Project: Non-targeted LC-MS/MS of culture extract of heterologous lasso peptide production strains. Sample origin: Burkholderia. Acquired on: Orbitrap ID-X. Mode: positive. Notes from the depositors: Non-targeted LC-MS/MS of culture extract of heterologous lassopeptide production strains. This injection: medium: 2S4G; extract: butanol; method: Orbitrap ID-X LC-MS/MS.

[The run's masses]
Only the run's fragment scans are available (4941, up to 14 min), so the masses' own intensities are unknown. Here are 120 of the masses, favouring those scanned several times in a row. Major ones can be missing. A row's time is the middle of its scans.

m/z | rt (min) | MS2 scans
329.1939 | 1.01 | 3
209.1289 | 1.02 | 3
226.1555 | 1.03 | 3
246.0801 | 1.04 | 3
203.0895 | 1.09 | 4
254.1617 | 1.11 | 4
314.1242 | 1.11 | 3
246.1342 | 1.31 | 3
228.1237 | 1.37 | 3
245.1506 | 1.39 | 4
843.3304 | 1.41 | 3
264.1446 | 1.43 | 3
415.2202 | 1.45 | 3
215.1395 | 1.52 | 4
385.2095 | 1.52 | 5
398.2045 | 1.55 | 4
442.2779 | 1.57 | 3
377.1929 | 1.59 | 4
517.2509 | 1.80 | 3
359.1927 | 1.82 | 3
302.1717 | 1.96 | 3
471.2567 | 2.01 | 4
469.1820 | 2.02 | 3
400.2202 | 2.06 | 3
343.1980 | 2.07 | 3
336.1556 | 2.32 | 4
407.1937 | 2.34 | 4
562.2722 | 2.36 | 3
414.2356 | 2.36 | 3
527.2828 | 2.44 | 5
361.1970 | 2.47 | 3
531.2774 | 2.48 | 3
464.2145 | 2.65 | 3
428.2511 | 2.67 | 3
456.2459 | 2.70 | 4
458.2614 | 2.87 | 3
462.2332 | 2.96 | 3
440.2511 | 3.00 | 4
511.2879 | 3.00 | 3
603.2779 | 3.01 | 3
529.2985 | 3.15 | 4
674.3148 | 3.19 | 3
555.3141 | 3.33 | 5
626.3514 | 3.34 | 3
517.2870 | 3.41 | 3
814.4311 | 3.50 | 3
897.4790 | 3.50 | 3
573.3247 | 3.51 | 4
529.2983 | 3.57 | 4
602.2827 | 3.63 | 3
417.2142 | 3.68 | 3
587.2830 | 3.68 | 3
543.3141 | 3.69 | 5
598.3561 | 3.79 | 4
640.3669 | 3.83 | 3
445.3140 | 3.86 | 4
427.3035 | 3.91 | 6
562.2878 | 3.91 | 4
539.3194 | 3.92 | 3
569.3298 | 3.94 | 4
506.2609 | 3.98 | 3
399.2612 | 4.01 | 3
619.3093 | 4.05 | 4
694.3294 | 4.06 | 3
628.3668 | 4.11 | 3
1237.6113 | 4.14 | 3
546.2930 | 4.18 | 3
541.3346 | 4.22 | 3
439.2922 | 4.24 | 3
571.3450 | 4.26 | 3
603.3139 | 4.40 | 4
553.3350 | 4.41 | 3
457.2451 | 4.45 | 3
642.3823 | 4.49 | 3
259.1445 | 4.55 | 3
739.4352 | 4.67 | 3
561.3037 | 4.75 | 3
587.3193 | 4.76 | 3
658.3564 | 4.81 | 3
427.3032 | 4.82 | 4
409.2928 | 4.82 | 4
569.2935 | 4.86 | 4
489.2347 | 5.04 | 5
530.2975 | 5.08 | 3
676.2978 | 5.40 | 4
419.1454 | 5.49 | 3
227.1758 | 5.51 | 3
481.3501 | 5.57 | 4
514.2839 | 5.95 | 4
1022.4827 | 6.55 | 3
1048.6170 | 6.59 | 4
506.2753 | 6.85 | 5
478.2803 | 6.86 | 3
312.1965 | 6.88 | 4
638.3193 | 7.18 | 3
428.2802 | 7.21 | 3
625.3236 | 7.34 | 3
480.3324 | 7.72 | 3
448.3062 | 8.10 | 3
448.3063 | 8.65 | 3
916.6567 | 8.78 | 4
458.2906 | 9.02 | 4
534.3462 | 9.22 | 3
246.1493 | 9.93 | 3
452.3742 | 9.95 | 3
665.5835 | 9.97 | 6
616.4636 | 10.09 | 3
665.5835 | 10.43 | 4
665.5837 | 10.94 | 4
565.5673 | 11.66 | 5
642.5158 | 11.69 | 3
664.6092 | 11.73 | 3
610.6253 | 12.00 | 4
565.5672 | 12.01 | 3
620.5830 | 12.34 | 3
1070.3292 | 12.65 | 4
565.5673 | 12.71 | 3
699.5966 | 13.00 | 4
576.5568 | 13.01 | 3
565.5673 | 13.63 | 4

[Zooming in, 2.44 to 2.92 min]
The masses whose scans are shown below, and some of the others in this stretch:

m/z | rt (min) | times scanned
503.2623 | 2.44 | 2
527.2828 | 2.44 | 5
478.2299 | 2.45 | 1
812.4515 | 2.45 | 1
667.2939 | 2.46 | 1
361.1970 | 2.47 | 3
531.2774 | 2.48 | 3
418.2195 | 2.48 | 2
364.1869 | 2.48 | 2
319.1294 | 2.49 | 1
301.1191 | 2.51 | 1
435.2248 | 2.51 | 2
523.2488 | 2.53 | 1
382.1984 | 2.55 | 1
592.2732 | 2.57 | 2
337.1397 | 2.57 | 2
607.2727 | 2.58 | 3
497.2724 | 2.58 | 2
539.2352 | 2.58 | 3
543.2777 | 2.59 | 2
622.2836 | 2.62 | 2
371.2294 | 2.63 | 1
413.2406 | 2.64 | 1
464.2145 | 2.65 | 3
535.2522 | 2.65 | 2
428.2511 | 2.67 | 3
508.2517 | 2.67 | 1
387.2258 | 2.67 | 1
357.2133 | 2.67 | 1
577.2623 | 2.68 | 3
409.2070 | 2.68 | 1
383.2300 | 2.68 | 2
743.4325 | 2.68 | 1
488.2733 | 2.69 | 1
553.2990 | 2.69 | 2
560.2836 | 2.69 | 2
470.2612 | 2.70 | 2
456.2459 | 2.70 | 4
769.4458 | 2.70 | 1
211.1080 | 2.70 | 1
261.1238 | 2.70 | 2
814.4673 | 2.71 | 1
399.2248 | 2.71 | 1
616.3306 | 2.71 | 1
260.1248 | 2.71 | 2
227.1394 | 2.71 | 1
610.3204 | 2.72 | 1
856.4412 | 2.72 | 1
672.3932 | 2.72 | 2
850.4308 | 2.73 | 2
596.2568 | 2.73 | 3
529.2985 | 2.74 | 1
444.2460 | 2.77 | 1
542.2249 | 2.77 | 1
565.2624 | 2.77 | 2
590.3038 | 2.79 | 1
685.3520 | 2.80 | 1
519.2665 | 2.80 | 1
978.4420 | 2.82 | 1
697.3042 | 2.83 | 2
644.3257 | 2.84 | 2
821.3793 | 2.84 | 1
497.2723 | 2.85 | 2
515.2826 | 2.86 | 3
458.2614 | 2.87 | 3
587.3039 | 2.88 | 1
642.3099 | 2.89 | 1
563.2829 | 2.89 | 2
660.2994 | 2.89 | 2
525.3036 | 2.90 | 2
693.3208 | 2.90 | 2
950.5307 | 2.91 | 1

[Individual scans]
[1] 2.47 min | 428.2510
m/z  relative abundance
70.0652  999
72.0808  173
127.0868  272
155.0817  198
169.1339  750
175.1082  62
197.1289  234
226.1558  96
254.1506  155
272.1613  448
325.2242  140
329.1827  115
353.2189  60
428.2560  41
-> Fragments: 272.1613 C12H22N3O4+, 169.1339 C9H17N2O+, 70.0652 C4H8N+. Likely formula C19H33N5O6 ([M+H]+, ion C19H34N5O6+). Likely class: Polypeptides.
Candidates for C19H33N5O6 [M+H]+, with the chance of each:
  CC(C)C(N)C(=O)NCC(=O)N1CCCC1C(=O)NC(C(=O)NCC(=O)O)C(C)C (in silico) 0.15
  CC(C)C(N)C(=O)N1CCCC1C(=O)NCC(=O)NC(C(=O)NCC(=O)O)C(C)C 0.10
  something else 0.75

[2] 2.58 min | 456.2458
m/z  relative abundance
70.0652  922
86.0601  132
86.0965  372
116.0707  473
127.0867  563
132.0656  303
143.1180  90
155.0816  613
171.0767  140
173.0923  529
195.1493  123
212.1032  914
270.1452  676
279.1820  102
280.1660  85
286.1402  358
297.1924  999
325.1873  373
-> Likely formula C20H33N5O7 ([M+H]+, ion C20H34N5O7+). Likely class: Polypeptides.

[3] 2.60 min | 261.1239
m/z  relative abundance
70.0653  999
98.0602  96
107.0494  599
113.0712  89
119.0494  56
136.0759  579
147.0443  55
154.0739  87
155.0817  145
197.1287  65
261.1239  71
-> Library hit: cyclo(tyrosyl-prolyl); C14H16N2O3; [M+H]+; O=C1C(Cc2ccc(O)cc2)N=C(O)C2CCCN12. No standard was run, so an isomer is possible. (Carboxylic acids and derivatives)

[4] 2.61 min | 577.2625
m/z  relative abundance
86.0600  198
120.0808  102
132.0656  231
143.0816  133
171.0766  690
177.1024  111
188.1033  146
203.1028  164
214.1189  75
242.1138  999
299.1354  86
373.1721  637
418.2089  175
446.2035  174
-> Assigned ions: 242.1138 C10H16N3O4+, 171.0766 C7H11N2O3+. Likely formula C26H36N6O9 ([M+H]+, ion C26H37N6O9+).

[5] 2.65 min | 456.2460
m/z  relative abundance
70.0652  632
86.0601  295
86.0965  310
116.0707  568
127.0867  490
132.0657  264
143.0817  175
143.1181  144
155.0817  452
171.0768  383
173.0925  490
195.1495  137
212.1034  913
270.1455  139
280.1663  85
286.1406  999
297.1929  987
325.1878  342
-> Likely formula C20H33N5O7 ([M+H]+, ion C20H34N5O7+). Likely class: Polypeptides.

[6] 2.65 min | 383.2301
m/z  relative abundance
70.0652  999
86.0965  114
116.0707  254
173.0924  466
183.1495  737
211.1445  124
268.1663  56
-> Likely formula C18H30N4O5 ([M+H]+, ion C18H31N4O5+). Likely class: Polypeptides.
Candidates for C18H30N4O5 [M+H]+, with the chance of each:
  CCC(C)C(NC(=O)C1CCCN1)C(=O)NCC(=O)N1CCCC1C(=O)O (in silico) 0.07
  CC(C)CC(NC(=O)C1CCCN1)C(=O)NCC(=O)N1CCCC1C(=O)O (in silico) 0.06
  something else 0.87

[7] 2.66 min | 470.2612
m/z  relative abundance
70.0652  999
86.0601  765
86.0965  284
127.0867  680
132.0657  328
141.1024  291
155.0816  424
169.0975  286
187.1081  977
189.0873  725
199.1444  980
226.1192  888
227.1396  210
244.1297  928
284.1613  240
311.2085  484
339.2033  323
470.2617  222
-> Likely formula C21H35N5O7 ([M+H]+, ion C21H36N5O7+). Likely class: Polypeptides.

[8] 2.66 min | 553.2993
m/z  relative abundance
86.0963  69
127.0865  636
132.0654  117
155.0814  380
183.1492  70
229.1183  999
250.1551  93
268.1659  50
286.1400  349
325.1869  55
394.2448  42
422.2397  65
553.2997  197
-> Likely formula C25H40N6O8 ([M+H]+, ion C25H41N6O8+). Likely class: Polypeptides.

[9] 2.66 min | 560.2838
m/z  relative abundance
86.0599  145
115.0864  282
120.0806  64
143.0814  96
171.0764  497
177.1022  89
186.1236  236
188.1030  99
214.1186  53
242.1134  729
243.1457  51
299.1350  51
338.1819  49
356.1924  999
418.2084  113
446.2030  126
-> Low-mass fragments fit 171.0764 C7H11N2O3+, 143.0814 C6H11N2O2+, 120.0806 C8H10N+, 115.0864 C5H11N2O+, 86.0599 C4H8NO+.

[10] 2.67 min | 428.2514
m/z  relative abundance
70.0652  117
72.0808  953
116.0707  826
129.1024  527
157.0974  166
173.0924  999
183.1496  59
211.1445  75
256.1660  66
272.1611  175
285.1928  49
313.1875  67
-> Fragment formulas: 173.0924 C7H13N2O3+, 129.1024 C6H13N2O+, 116.0707 C5H10NO2+, 72.0808 C4H10N+. Likely formula C19H33N5O6 ([M+H]+, ion C19H34N5O6+). Likely class: Polypeptides.
Candidates for C19H33N5O6 [M+H]+, with the chance of each:
  CC(C)C(NC(=O)CN)C(=O)NC(C(=O)NCC(=O)N1CCCC1C(=O)O)C(C)C (in silico) 0.17
  CC(C)C(N)C(=O)NCC(=O)NC(C(=O)NCC(=O)N1CCCC1C(=O)O)C(C)C (in silico) 0.05
  something else 0.78

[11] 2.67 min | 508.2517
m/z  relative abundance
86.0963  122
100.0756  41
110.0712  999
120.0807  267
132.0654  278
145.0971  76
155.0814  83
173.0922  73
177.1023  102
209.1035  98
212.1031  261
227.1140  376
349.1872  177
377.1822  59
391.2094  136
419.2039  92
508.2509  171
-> Tentative composition C22H34N7O7+.

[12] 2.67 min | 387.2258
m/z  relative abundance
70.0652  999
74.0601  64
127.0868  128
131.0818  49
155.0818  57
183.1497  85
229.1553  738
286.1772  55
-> Likely formula C17H30N4O6 ([M+H]+, ion C17H31N4O6+). Likely class: Polypeptides.
Candidates for C17H30N4O6 [M+H]+, with the chance of each:
  CCC(C)C(NC(=O)C1CCCN1C(=O)CNC(=O)C(N)C(C)O)C(=O)O (in silico) 0.08
  CC(C)CC(NC(=O)C1CCCN1C(=O)CNC(=O)C(N)C(C)O)C(=O)O (in silico) 0.05
  something else 0.87

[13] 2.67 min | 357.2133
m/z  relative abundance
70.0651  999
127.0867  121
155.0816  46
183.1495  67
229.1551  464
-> Assigned product ions: 229.1551 C11H21N2O3+, 183.1495 C10H19N2O+, 155.0816 C7H11N2O2+, 127.0867 C6H11N2O+, 70.0651 C4H8N+. Tentatively CCC(C)C(NC(=O)C1CCCN1C(=O)CNC(=O)C(C)N)C(=O)O or a related isomer (C16H28N4O5, [M+H]+). Likely class: Polypeptides.
Candidates for C16H28N4O5 [M+H]+, with the chance of each:
  CCC(C)C(NC(=O)C1CCCN1C(=O)CNC(=O)C(C)N)C(=O)O 0.12
  CC(C)CC(NC(=O)C1CCCN1C(=O)CNC(=O)C(C)N)C(=O)O (in silico) 0.03
  something else 0.85

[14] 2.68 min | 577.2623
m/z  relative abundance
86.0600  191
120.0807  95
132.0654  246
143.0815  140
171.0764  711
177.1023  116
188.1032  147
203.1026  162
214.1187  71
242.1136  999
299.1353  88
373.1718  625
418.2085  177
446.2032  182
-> Likely formula C26H36N6O9 ([M+H]+, ion C26H37N6O9+).

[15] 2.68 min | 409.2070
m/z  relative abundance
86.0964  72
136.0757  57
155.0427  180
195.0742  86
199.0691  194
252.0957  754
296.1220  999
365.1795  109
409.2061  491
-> Elutes with scan 12, and the two masses fit one molecule, C17H30N4O6, as [M+H]+ there and [M+Na]+ here. The ion is then C17H30N4NaO6+.

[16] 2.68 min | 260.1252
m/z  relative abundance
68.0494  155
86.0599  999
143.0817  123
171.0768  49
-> Fragment formulas: 171.0768 C7H11N2O3+, 143.0817 C6H11N2O2+, 86.0599 C4H8NO+, 68.0494 C4H6N+. Likely formula C10H17N3O5 ([M+H]+, ion C10H18N3O5+). Likely class: Carboxylic acids and derivatives.
Candidates for C10H17N3O5 [M+H]+, with the chance of each:
  CC(NC(=O)CNC(=O)C1CC(O)CN1)C(=O)O (in silico) 0.22
  something else 0.78

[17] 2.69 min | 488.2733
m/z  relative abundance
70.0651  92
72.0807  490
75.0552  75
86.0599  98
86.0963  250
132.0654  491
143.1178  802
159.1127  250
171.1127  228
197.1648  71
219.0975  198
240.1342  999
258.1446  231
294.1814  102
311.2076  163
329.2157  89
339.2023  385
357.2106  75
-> Likely formula C21H37N5O8 ([M+H]+, ion C21H38N5O8+).

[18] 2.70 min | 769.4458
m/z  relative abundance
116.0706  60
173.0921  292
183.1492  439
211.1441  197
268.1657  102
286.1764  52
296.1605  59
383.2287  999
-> Low-mass fragments fit 173.0921 C7H13N2O3+, 116.0706 C5H10NO2+.

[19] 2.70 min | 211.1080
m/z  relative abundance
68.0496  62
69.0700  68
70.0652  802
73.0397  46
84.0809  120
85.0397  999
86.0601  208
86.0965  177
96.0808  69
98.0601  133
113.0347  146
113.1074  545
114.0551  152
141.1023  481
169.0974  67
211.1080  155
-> Fragment formulas: 141.1023 C7H13N2O+, 113.1074 C6H13N2+, 86.0965 C5H12N+, 86.0601 C4H8NO+, 85.0397 C3H5N2O+, 70.0652 C4H8N+. Ion formula C10H15N2O3+; adduct and structure open. Likely class: Carboxylic acids and derivatives.

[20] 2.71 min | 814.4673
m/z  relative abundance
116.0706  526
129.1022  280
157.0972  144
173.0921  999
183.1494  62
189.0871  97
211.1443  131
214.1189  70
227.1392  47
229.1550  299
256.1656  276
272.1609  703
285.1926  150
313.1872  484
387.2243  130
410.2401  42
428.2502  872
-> Likely formula C18H30N4O6 ([2M+NH4]+, ion C36H64N9O12+). This ion alone may not settle the call.

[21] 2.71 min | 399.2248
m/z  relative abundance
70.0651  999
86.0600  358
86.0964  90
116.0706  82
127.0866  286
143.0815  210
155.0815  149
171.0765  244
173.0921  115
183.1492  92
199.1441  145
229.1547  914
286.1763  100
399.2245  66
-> Comes out with scan 20, and the two masses fit one molecule, C18H30N4O6, as [2M+NH4]+ there and [M+H]+ here. The ion is then C18H31N4O6+.

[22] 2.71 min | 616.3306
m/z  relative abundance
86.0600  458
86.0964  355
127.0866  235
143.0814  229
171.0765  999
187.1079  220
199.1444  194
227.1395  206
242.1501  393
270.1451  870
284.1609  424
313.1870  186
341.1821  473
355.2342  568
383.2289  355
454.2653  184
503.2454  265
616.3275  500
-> Likely formula C26H45N7O10 ([M+H]+, ion C26H46N7O10+). Likely class: Polypeptides.

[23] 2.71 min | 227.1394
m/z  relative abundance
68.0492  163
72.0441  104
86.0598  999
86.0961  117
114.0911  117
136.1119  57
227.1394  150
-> C11H18N2O3, seen as [M+H]+. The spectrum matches cyclo(L-Leu-L-4-Hyp), CC(C)CC1NC(=O)C2CC(O)CN2C1=O (MSI level 2). Stereochemistry is not determined. Class: Organic acids and derivatives / Carboxylic acids and derivatives.

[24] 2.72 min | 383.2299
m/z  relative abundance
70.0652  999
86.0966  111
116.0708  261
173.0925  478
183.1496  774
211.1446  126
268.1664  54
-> Fragments: 211.1446 C11H19N2O2+, 183.1496 C10H19N2O+, 173.0925 C7H13N2O3+, 116.0708 C5H10NO2+, 86.0966 C5H12N+, 70.0652 C4H8N+. Likely formula C18H30N4O5 ([M+H]+, ion C18H31N4O5+). Likely class: Polypeptides.
Candidates for C18H30N4O5 [M+H]+, with the chance of each:
  CCC(C)C(NC(=O)C1CCCN1)C(=O)NCC(=O)N1CCCC1C(=O)O (in silico) 0.07
  CC(C)CC(NC(=O)C1CCCN1)C(=O)NCC(=O)N1CCCC1C(=O)O (in silico) 0.06
  something else 0.87

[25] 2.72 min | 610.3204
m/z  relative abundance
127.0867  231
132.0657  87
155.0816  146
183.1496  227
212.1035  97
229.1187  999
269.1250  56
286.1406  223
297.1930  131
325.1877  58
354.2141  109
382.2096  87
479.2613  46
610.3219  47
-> Fragment formulas: 229.1187 C10H17N2O4+, 183.1496 C10H19N2O+, 127.0867 C6H11N2O+. Likely formula C27H43N7O9 ([M+H]+, ion C27H44N7O9+). Likely class: Polypeptides.

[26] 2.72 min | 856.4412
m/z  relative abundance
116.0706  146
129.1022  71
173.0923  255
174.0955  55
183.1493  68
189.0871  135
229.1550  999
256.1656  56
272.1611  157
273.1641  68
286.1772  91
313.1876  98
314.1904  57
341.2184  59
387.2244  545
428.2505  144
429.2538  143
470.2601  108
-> Low-mass fragments fit 173.0923 C7H13N2O3+, 129.1022 C6H13N2O+, 116.0706 C5H10NO2+.

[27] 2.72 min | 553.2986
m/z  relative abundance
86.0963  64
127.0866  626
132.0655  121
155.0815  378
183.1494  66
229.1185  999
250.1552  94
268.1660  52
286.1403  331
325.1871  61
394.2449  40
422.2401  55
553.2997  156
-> Fragment formulas: 229.1185 C10H17N2O4+, 155.0815 C7H11N2O2+, 127.0866 C6H11N2O+. Likely formula C25H40N6O8 ([M+H]+, ion C25H41N6O8+). Likely class: Polypeptides.

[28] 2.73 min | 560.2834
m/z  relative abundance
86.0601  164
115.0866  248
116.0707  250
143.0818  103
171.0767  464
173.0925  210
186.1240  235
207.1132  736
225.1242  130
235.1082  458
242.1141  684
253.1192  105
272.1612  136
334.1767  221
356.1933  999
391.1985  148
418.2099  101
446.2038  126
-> Low-mass fragments fit 173.0925 C7H13N2O3+, 171.0767 C7H11N2O3+, 116.0707 C5H10NO2+, 115.0866 C5H11N2O+, 86.0601 C4H8NO+.

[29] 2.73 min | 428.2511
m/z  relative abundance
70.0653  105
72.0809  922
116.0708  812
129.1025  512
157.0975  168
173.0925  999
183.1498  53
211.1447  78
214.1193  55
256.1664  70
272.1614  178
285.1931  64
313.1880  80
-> Likely formula C19H33N5O6 ([M+H]+, ion C19H34N5O6+). Likely class: Polypeptides.
Candidates for C19H33N5O6 [M+H]+, with the chance of each:
  CC(C)C(NC(=O)CN)C(=O)NC(C(=O)NCC(=O)N1CCCC1C(=O)O)C(C)C (in silico) 0.17
  CC(C)C(N)C(=O)NCC(=O)NC(C(=O)NCC(=O)N1CCCC1C(=O)O)C(C)C (in silico) 0.05
  something else 0.78

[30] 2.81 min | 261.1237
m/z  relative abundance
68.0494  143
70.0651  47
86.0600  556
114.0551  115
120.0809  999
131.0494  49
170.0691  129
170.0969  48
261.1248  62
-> Ion formula C14H17N2O3+; adduct and structure open. Likely class: Carboxylic acids and derivatives.

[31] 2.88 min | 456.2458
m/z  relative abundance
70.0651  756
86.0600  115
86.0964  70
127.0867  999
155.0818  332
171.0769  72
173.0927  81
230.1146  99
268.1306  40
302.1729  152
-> Assigned product ions: 127.0867 C6H11N2O+, 70.0651 C4H8N+. Likely formula C20H33N5O7 ([M+H]+, ion C20H34N5O7+). Likely class: Polypeptides.
Candidates for C20H33N5O7 [M+H]+, with the chance of each:
  CC(C)CC(NC(=O)CNC(=O)C1CC(O)CN1C(=O)C1CCCN1C(=O)CN)C(=O)O (in silico) 0.09
  CCC(C)C(NC(=O)CNC(=O)C1CC(O)CN1C(=O)C1CCCN1C(=O)CN)C(=O)O (in silico) 0.04
  something else 0.87

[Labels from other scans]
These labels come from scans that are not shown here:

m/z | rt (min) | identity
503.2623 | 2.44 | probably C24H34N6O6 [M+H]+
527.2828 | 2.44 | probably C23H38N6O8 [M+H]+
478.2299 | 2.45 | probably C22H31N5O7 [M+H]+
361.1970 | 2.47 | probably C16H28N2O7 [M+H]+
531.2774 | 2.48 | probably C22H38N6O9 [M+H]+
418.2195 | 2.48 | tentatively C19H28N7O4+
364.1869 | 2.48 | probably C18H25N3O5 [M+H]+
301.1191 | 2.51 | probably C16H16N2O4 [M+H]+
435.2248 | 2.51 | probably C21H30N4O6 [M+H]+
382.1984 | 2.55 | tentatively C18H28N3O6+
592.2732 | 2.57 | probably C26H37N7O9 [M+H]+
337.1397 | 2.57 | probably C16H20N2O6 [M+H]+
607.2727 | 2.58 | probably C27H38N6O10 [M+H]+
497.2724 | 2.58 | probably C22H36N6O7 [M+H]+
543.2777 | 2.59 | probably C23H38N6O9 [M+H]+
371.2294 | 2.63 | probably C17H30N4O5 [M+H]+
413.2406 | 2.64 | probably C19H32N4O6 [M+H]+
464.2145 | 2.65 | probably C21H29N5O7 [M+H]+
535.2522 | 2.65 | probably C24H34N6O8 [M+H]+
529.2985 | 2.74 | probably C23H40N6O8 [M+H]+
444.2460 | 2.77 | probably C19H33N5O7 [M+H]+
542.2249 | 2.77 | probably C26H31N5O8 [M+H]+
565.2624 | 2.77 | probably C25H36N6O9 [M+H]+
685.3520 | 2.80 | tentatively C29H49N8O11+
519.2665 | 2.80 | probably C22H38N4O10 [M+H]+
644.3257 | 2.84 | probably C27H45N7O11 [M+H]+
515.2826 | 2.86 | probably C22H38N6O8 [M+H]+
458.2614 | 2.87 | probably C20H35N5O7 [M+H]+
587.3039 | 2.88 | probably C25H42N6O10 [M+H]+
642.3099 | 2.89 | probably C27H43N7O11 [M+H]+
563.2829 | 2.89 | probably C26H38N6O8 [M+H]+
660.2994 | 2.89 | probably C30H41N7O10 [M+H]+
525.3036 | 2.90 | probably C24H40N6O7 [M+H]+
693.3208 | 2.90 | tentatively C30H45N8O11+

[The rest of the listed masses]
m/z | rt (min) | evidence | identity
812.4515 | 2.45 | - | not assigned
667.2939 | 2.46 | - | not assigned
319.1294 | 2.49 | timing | probably [M+H-H2O]+ of the molecule that gives 337.1397 (C16H20N2O6)
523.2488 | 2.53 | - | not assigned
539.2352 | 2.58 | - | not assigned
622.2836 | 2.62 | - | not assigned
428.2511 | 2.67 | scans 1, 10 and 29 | probably C19H33N5O6 [M+H]+
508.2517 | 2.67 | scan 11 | tentatively C22H34N7O7+
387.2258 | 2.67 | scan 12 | probably C17H30N4O6 [M+H]+
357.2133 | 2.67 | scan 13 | tentatively CCC(C)C(NC(=O)C1CCCN1C(=O)CNC(=O)C(C)N)C(=O)O or an isomer, C16H28N4O5 [M+H]+
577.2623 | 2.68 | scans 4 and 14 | probably C26H36N6O9 [M+H]+
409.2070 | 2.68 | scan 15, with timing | probably [M+Na]+ of the molecule that gives 387.2258 (C17H30N4O6)
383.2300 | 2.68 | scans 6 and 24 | probably C18H30N4O5 [M+H]+
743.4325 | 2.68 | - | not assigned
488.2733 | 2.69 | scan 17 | probably C21H37N5O8 [M+H]+
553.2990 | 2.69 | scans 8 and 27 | probably C25H40N6O8 [M+H]+
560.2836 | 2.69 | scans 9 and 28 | not assigned
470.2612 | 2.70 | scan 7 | probably C21H35N5O7 [M+H]+
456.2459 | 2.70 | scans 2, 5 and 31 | probably C20H33N5O7 [M+H]+
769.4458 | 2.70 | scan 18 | not assigned
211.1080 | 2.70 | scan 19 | C10H15N2O3+
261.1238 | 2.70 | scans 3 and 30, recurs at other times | putatively cyclo(tyrosyl-prolyl), C14H16N2O3 [M+H]+ (perhaps background, or a peak's tail)
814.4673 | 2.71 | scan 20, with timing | probably [2M+NH4]+ of the molecule that gives 399.2248 (C18H30N4O6)
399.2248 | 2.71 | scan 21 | probably C18H30N4O6 [M+H]+
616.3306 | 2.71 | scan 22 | probably C26H45N7O10 [M+H]+
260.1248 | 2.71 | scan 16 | probably C10H17N3O5 [M+H]+
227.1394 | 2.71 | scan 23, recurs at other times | putatively cyclo(L-Leu-L-4-Hyp) or an isomer, C11H18N2O3 [M+H]+ (perhaps background, or a peak's tail)
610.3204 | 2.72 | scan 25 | probably C27H43N7O9 [M+H]+
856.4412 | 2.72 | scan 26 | not assigned
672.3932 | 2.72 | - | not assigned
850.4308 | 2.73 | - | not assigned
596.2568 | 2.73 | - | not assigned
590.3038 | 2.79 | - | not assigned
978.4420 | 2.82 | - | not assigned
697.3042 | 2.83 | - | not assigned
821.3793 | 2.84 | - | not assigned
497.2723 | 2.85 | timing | probably [M+H-H2O]+ of the molecule that gives 515.2826 (C22H38N6O8)
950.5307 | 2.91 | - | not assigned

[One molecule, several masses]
- At 2.57 min, 2 masses probably come from one molecule, C16H20N2O6: 337.1397 [M+H]+ and 319.1294 [M+H-H2O]+.
- At 2.67 min, 2 masses probably come from one molecule, C17H30N4O6: 387.2258 [M+H]+ and 409.2070 [M+Na]+.
- At 2.71 min, 2 masses probably come from one molecule, C18H30N4O6: 399.2248 [M+H]+ and 814.4673 [2M+NH4]+.
- At 2.86 min, 2 masses probably come from one molecule, C22H38N6O8: 515.2826 [M+H]+ and 497.2723 [M+H-H2O]+.